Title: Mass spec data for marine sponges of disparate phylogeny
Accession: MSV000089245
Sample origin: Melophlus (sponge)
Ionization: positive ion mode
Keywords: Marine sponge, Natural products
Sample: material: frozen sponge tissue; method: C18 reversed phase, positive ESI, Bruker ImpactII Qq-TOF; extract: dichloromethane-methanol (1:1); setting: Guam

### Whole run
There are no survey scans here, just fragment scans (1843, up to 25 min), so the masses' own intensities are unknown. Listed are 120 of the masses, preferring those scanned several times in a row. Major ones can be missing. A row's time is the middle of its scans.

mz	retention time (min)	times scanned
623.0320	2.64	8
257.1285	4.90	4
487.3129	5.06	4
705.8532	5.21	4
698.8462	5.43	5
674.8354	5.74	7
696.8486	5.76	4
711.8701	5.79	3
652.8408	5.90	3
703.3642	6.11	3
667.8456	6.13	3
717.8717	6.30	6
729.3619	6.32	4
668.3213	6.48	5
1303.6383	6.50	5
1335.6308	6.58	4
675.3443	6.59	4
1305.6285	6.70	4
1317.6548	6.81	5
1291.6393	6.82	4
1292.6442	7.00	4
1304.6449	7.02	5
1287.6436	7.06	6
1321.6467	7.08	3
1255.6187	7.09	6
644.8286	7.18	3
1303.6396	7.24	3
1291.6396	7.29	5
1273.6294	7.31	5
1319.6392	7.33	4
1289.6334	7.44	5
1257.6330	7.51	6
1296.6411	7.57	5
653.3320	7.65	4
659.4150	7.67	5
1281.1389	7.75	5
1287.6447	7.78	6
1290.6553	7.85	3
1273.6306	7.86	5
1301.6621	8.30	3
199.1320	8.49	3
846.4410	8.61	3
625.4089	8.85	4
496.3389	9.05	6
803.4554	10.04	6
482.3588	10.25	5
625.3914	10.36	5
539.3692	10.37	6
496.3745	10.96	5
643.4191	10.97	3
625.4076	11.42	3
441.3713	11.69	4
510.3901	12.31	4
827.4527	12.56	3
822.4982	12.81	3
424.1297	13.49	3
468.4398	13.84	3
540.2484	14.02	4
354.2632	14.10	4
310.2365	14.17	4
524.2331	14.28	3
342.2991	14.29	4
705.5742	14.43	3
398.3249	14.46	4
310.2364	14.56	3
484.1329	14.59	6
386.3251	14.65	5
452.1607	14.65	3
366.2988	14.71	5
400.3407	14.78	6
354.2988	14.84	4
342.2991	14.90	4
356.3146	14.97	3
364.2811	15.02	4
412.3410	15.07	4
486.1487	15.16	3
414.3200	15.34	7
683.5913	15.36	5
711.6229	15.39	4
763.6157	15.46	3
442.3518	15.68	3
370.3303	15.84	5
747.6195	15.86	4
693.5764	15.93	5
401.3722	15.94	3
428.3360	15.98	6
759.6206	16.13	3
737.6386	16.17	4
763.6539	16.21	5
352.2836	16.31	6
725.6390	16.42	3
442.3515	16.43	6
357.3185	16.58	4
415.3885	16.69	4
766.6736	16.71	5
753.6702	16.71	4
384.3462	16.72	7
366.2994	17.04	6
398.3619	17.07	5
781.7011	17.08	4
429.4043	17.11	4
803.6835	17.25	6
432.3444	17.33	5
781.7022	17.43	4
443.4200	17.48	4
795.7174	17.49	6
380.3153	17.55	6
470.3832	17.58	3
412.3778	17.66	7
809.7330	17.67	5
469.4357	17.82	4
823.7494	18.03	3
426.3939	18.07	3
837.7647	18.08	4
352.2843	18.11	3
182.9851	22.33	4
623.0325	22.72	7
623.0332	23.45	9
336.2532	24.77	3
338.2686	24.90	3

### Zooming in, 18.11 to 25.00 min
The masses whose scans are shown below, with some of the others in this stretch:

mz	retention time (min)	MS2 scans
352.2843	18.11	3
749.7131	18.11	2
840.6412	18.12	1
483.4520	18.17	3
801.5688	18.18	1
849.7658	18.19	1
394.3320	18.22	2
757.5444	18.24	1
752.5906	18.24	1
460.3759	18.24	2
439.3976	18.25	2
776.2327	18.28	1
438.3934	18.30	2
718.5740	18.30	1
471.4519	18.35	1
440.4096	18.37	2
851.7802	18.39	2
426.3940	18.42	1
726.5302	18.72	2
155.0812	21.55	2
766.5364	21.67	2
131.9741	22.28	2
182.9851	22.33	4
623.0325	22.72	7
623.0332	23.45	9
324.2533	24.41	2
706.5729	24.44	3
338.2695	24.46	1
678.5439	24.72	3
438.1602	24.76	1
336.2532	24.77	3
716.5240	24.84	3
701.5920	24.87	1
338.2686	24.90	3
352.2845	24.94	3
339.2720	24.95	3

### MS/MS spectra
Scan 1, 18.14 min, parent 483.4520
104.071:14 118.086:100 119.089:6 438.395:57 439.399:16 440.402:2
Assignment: Precursor loses C2H7N to 438.395. By mass alone: 118.086 C5H12NO2+, 104.071 C4H10NO2+. Candidate ion formulas, none certain: C29H59N2O3+, score 0.23. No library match.

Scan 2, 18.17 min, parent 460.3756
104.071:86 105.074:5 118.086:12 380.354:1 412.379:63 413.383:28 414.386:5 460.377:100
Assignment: By mass alone: 118.086 C5H12NO2+, 104.071 C4H10NO2+. Formula: undetermined. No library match.

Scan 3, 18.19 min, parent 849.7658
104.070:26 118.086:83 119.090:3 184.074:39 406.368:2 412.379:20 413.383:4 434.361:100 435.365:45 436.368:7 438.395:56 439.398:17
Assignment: By mass alone: 118.086 C5H12NO2+, 104.070 C4H10NO2+. Formula: undetermined. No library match.

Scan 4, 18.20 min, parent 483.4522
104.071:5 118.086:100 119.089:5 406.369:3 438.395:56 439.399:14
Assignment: Precursor loses C2H7N to 438.395. By mass alone: 118.086 C5H12NO2+. Candidate ion formulas, none certain: C29H59N2O3+, score 0.21. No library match.

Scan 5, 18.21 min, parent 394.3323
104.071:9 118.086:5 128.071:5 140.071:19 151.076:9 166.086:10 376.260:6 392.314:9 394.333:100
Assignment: Ion formula probably C24H44NO3+. A better scan would help confirm this.
Peak formulas, by exact mass: 104.071 = C4H10NO2+ | 118.086 = C5H12NO2+ | 128.071 = C6H10NO2+ | 140.071 = C7H10NO2+ | 151.076 = C9H11O2+ | 166.086 = C9H12NO2+ | 394.333 = C24H44NO3+ (precursor)
Chance of each structure for C24H43NO3 [M+H]+: CCC(C)CC(C)CCCCCCCCCCCC(O)=C1C(=O)CN(C)C1=O, p=0.05 | 1-(2-hydroxyethyl)-3-octadec-1-enylpyrrole-2,5-diol, CCCCCCCCCCCCCCCCC=Cc1cc(O)n(CCO)c1O, p=0.05 | something else, p=0.90

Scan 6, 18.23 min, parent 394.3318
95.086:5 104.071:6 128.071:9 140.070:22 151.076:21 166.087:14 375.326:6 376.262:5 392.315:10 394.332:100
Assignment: Ion formula probably C24H44NO3+. A better scan would help confirm this.
Peak formulas, by exact mass: 95.086 = C7H11+ | 104.071 = C4H10NO2+ | 128.071 = C6H10NO2+ | 140.070 = C7H10NO2+ | 151.076 = C9H11O2+ | 166.087 = C9H12NO2+ | 394.332 = C24H44NO3+ (precursor)
Chance of each structure for C24H43NO3 [M+H]+: CCC(C)CC(C)CCCCCCCCCCCC(O)=C1C(=O)CN(C)C1=O, p=0.06 | 1-(2-hydroxyethyl)-3-octadec-1-enylpyrrole-2,5-diol, CCCCCCCCCCCCCCCCC=Cc1cc(O)n(CCO)c1O, p=0.06 | something else, p=0.88

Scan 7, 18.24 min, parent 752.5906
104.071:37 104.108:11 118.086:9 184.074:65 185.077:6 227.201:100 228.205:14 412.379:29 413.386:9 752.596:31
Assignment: By mass alone: 118.086 C5H12NO2+, 104.071 C4H10NO2+. Formula: undetermined. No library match.

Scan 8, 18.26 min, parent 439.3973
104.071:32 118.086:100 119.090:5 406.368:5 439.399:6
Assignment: A weak lead: FA 22:1 amide of valine, C27H51NO3, [M+H]+. What was isolated is the M+1 isotope of that ion.

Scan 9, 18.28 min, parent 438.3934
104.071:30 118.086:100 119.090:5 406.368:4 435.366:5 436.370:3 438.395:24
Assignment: A weak lead: FA 22:1 amide of valine, C27H51NO3, [M+H]+.
Peak formulas, by exact mass: 104.071 = C4H10NO2+ | 118.086 = C5H12NO2+ | 406.368 = C26H48NO2+ loss of CH4O | 438.395 = C27H52NO3+ (precursor)

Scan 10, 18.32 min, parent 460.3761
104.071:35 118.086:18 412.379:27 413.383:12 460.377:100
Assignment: Comes out with scan 9, and the two masses fit one molecule, C27H51NO3, as [M+H]+ there and [M+Na]+ here. A weak lead: FA 22:1 amide of valine, C27H51NO3, [M+Na]+. This ion alone may not settle the call.
Peak formulas, by exact mass: 104.071 = C4H10NO2+ | 118.086 = C5H12NO2+ | 412.379 = C25H50NO3+ loss of C2HNa | 460.377 = C27H51NNaO3+ (precursor)

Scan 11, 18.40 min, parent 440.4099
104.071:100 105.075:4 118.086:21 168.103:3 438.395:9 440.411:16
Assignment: C27H54NO3+; most likely C27H53NO3 as [M+H]+. No structure assigned. Class: Carboxylic acids and derivatives.
Peak formulas, by exact mass: 104.071 = C4H10NO2+ | 118.086 = C5H12NO2+ | 440.411 = C27H54NO3+ (precursor)

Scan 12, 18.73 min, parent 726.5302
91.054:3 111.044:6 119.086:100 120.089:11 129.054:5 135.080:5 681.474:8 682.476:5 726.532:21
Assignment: By mass alone: 119.086 C9H11+, 111.044 C6H7O2+. Candidate ion formulas, none certain: C44H72NO7+, score 0.35. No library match.

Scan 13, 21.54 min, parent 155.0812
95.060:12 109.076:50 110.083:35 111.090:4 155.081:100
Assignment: Ion formula C7H11N2O2+; adduct and structure open.
Peak formulas, by exact mass: 95.060 = C5H7N2+ loss of C2H4O2 | 109.076 = C6H9N2+ loss of CH2O2 | 155.081 = C7H11N2O2+ (precursor)

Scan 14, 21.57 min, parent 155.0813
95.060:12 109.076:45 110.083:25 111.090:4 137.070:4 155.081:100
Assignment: Ion formula C7H11N2O2+; adduct and structure open.
Peak formulas, by exact mass: 95.060 = C5H7N2+ loss of C2H4O2 | 109.076 = C6H9N2+ loss of CH2O2 | 137.070 = C7H9N2O+ loss of H2O | 155.081 = C7H11N2O2+ (precursor)

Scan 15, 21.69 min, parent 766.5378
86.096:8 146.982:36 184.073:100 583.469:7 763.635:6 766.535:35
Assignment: Ion formula probably C41H78NNaO8P+. Class: Glycerophospholipids.
Peak formulas, by exact mass: 86.096 = C5H12N+ | 146.982 = C2H5NaO4P+ | 766.535 = C41H78NNaO8P+ (precursor)

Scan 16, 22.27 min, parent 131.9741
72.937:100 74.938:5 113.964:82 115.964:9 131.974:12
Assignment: Reads as inorganic or metal-containing ion.

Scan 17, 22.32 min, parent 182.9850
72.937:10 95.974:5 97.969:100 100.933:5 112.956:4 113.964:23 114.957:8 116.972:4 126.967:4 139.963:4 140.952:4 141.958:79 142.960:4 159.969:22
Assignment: Reads as inorganic or metal-containing ion.

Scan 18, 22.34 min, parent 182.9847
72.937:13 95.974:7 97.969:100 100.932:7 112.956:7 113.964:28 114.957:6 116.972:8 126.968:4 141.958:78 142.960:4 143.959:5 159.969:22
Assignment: Reads as inorganic or metal-containing ion.

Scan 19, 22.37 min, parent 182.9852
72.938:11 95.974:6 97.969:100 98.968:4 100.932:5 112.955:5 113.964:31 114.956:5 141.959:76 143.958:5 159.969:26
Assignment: Reads as inorganic or metal-containing ion.

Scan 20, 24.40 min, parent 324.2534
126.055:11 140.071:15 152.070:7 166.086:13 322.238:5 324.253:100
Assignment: C19H34NO3+; most likely C19H33NO3 as [M+H]+. No structure assigned.
Peak formulas, by exact mass: 126.055 = C6H8NO2+ | 140.071 = C7H10NO2+ | 152.070 = C8H10NO2+ | 166.086 = C9H12NO2+ | 324.253 = C19H34NO3+ (precursor)
Chance of each structure for C19H33NO3 [M+H]+: melophlin B, CCCCCCCCC(C)CCC(O)=C1C(=O)C(C)N(C)C1=O, p=0.05 | CC(C)CCCCCCCCCCC(O)=C1C(=O)CN(C)C1=O, p=0.05 | Melophlin C, CCCCCCCC(C)CCCC(O)=C1C(=O)C(C)N(C)C1=O, p=0.04 | something else, p=0.86

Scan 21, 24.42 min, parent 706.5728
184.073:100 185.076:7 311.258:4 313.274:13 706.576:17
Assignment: Probably PC O-31:0, C39H80NO7P, as [M+H]+.
Peak formulas, by exact mass: 184.073 = C5H15NO4P+ | 311.258 = C19H35O3+ | 313.274 = C19H37O3+ | 706.576 = C39H81NO7P+ (precursor)

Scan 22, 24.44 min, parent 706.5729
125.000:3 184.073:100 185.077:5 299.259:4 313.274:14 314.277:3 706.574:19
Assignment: [M+H]+ of PC O-31:0, C39H80NO7P (rule-based lipid annotation).
Peak formulas, by exact mass: 184.073 = C5H15NO4P+ | 313.274 = C19H37O3+ | 706.574 = C39H81NO7P+ (precursor)

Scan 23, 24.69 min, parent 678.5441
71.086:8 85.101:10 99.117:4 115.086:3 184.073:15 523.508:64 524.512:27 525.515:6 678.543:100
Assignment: By mass alone: 115.086 C5H11N2O+, 99.117 C7H15+, 85.101 C6H13+, 71.086 C5H11+. Formula: undetermined. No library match.

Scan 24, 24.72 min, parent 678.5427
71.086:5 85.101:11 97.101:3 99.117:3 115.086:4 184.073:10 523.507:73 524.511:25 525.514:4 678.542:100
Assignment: By mass alone: 85.101 C6H13+, 71.086 C5H11+. Formula: undetermined. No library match.

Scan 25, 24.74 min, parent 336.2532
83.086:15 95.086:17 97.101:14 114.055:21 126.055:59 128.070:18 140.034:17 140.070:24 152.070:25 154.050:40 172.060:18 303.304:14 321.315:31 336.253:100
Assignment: C20H34NO3+; most likely C20H33NO3 as [M+H]+. No structure assigned.
Peak formulas, by exact mass: 83.086 = C6H11+ | 95.086 = C7H11+ | 97.101 = C7H13+ | 114.055 = C5H8NO2+ | 126.055 = C6H8NO2+ | 128.070 = C6H10NO2+ | 140.034 = C6H6NO3+ | 140.070 = C7H10NO2+ | 152.070 = C8H10NO2+ | 154.050 = C7H8NO3+ | 336.253 = C20H34NO3+ (precursor)

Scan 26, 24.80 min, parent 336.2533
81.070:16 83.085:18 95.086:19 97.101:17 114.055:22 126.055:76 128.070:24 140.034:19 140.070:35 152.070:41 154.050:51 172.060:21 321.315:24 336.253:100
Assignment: C20H34NO3+; most likely C20H33NO3 as [M+H]+. No structure assigned.
Peak formulas, by exact mass: 81.070 = C6H9+ | 83.085 = C6H11+ | 95.086 = C7H11+ | 97.101 = C7H13+ | 114.055 = C5H8NO2+ | 126.055 = C6H8NO2+ | 128.070 = C6H10NO2+ | 140.034 = C6H6NO3+ | 140.070 = C7H10NO2+ | 152.070 = C8H10NO2+ | 154.050 = C7H8NO3+ | 336.253 = C20H34NO3+ (precursor)

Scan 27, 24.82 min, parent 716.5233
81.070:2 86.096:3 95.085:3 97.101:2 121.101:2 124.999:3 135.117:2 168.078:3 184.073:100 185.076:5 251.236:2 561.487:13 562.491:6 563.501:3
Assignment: Ion formula C39H75NO8P+; adduct and structure open. Class: Glycerophospholipids.
Peak formulas, by exact mass: 184.073 = C5H15NO4P+ | 561.487 = C36H65O4+

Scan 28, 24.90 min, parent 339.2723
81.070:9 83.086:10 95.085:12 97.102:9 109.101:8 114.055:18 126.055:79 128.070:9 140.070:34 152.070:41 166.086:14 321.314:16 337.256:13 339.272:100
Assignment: C20H36NO3+; most likely C20H35NO3 as [M+H]+. No structure assigned. What was isolated is the M+1 isotope of that ion.

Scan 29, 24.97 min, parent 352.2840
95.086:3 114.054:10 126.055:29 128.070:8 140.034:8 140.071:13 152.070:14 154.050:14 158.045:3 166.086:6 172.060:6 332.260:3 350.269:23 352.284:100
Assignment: C21H38NO3+; most likely C21H37NO3 as [M+H]+. No structure assigned.
Peak formulas, by exact mass: 95.086 = C7H11+ | 114.054 = C5H8NO2+ | 126.055 = C6H8NO2+ | 128.070 = C6H10NO2+ | 140.034 = C6H6NO3+ | 140.071 = C7H10NO2+ | 152.070 = C8H10NO2+ | 154.050 = C7H8NO3+ | 166.086 = C9H12NO2+ | 352.284 = C21H38NO3+ (precursor)
Chance of each structure for C21H37NO3 [M+H]+: CC(C)CCC(C)CCCCCCCCC(O)=C1C(=O)CN(C)C1=O, p=0.06 | melophlin Q, CC(C)CCCCCCCCCCCC(O)=C1C(=O)C(C)N(C)C1=O, p=0.05 | CC(C)CCCCCCCCCCCCC(O)=C1C(=O)CN(C)C1=O, p=0.04 | CCC(C)CCCCCCCCCCCC(O)=C1C(=O)CN(C)C1=O, p=0.03 | something else, p=0.82

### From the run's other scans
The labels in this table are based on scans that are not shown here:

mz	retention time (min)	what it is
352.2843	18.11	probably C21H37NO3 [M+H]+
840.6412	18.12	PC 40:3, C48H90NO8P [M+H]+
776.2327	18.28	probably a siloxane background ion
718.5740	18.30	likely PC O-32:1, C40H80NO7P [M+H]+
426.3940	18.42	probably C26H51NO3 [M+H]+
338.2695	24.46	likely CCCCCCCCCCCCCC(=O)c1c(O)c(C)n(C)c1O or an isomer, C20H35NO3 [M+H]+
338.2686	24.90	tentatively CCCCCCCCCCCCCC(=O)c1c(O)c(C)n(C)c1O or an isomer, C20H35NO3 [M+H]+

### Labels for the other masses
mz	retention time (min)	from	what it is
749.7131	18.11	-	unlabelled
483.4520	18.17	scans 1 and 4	unlabelled
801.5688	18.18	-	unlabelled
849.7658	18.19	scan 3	unlabelled
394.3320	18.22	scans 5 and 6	tentatively C24H44NO3+
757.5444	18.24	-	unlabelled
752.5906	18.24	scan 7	unlabelled
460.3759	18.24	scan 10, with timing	probably [M+Na]+ of the molecule that gives 438.3934 (tentatively FA 22:1 amide of valine)
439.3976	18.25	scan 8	perhaps an isotope peak of C27H52NO3+
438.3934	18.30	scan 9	tentatively FA 22:1 amide of valine, C27H51NO3 [M+H]+
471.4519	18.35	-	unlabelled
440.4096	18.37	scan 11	probably C27H53NO3 [M+H]+
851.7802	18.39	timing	probably [2M+H]+ of the molecule that gives 426.3940 (C26H51NO3)
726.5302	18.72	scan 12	unlabelled
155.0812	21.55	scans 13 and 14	C7H11N2O2+
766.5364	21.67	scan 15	tentatively C41H78NNaO8P+
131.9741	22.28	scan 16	probably an inorganic or metal-containing ion
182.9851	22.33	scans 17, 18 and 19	probably an inorganic or metal-containing ion
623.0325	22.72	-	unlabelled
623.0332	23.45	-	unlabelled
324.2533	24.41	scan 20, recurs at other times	probably C19H33NO3 [M+H]+ (perhaps background, or a peak's tail)
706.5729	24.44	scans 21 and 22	likely PC O-31:0, C39H80NO7P [M+H]+
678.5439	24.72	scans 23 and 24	unlabelled
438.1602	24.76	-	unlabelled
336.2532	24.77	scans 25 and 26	probably C20H33NO3 [M+H]+
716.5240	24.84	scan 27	C39H75NO8P+
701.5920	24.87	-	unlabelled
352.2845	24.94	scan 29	probably C21H37NO3 [M+H]+
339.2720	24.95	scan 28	perhaps an isotope peak of C20H36NO3+

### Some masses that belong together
- At 18.30 min, 2 masses probably come from one molecule, tentatively FA 22:1 amide of valine (C27H51NO3): 438.3934 [M+H]+ and 460.3759 [M+Na]+.
- At 18.42 min, 2 masses probably come from one molecule, C26H51NO3: 426.3940 [M+H]+ and 851.7802 [2M+H]+.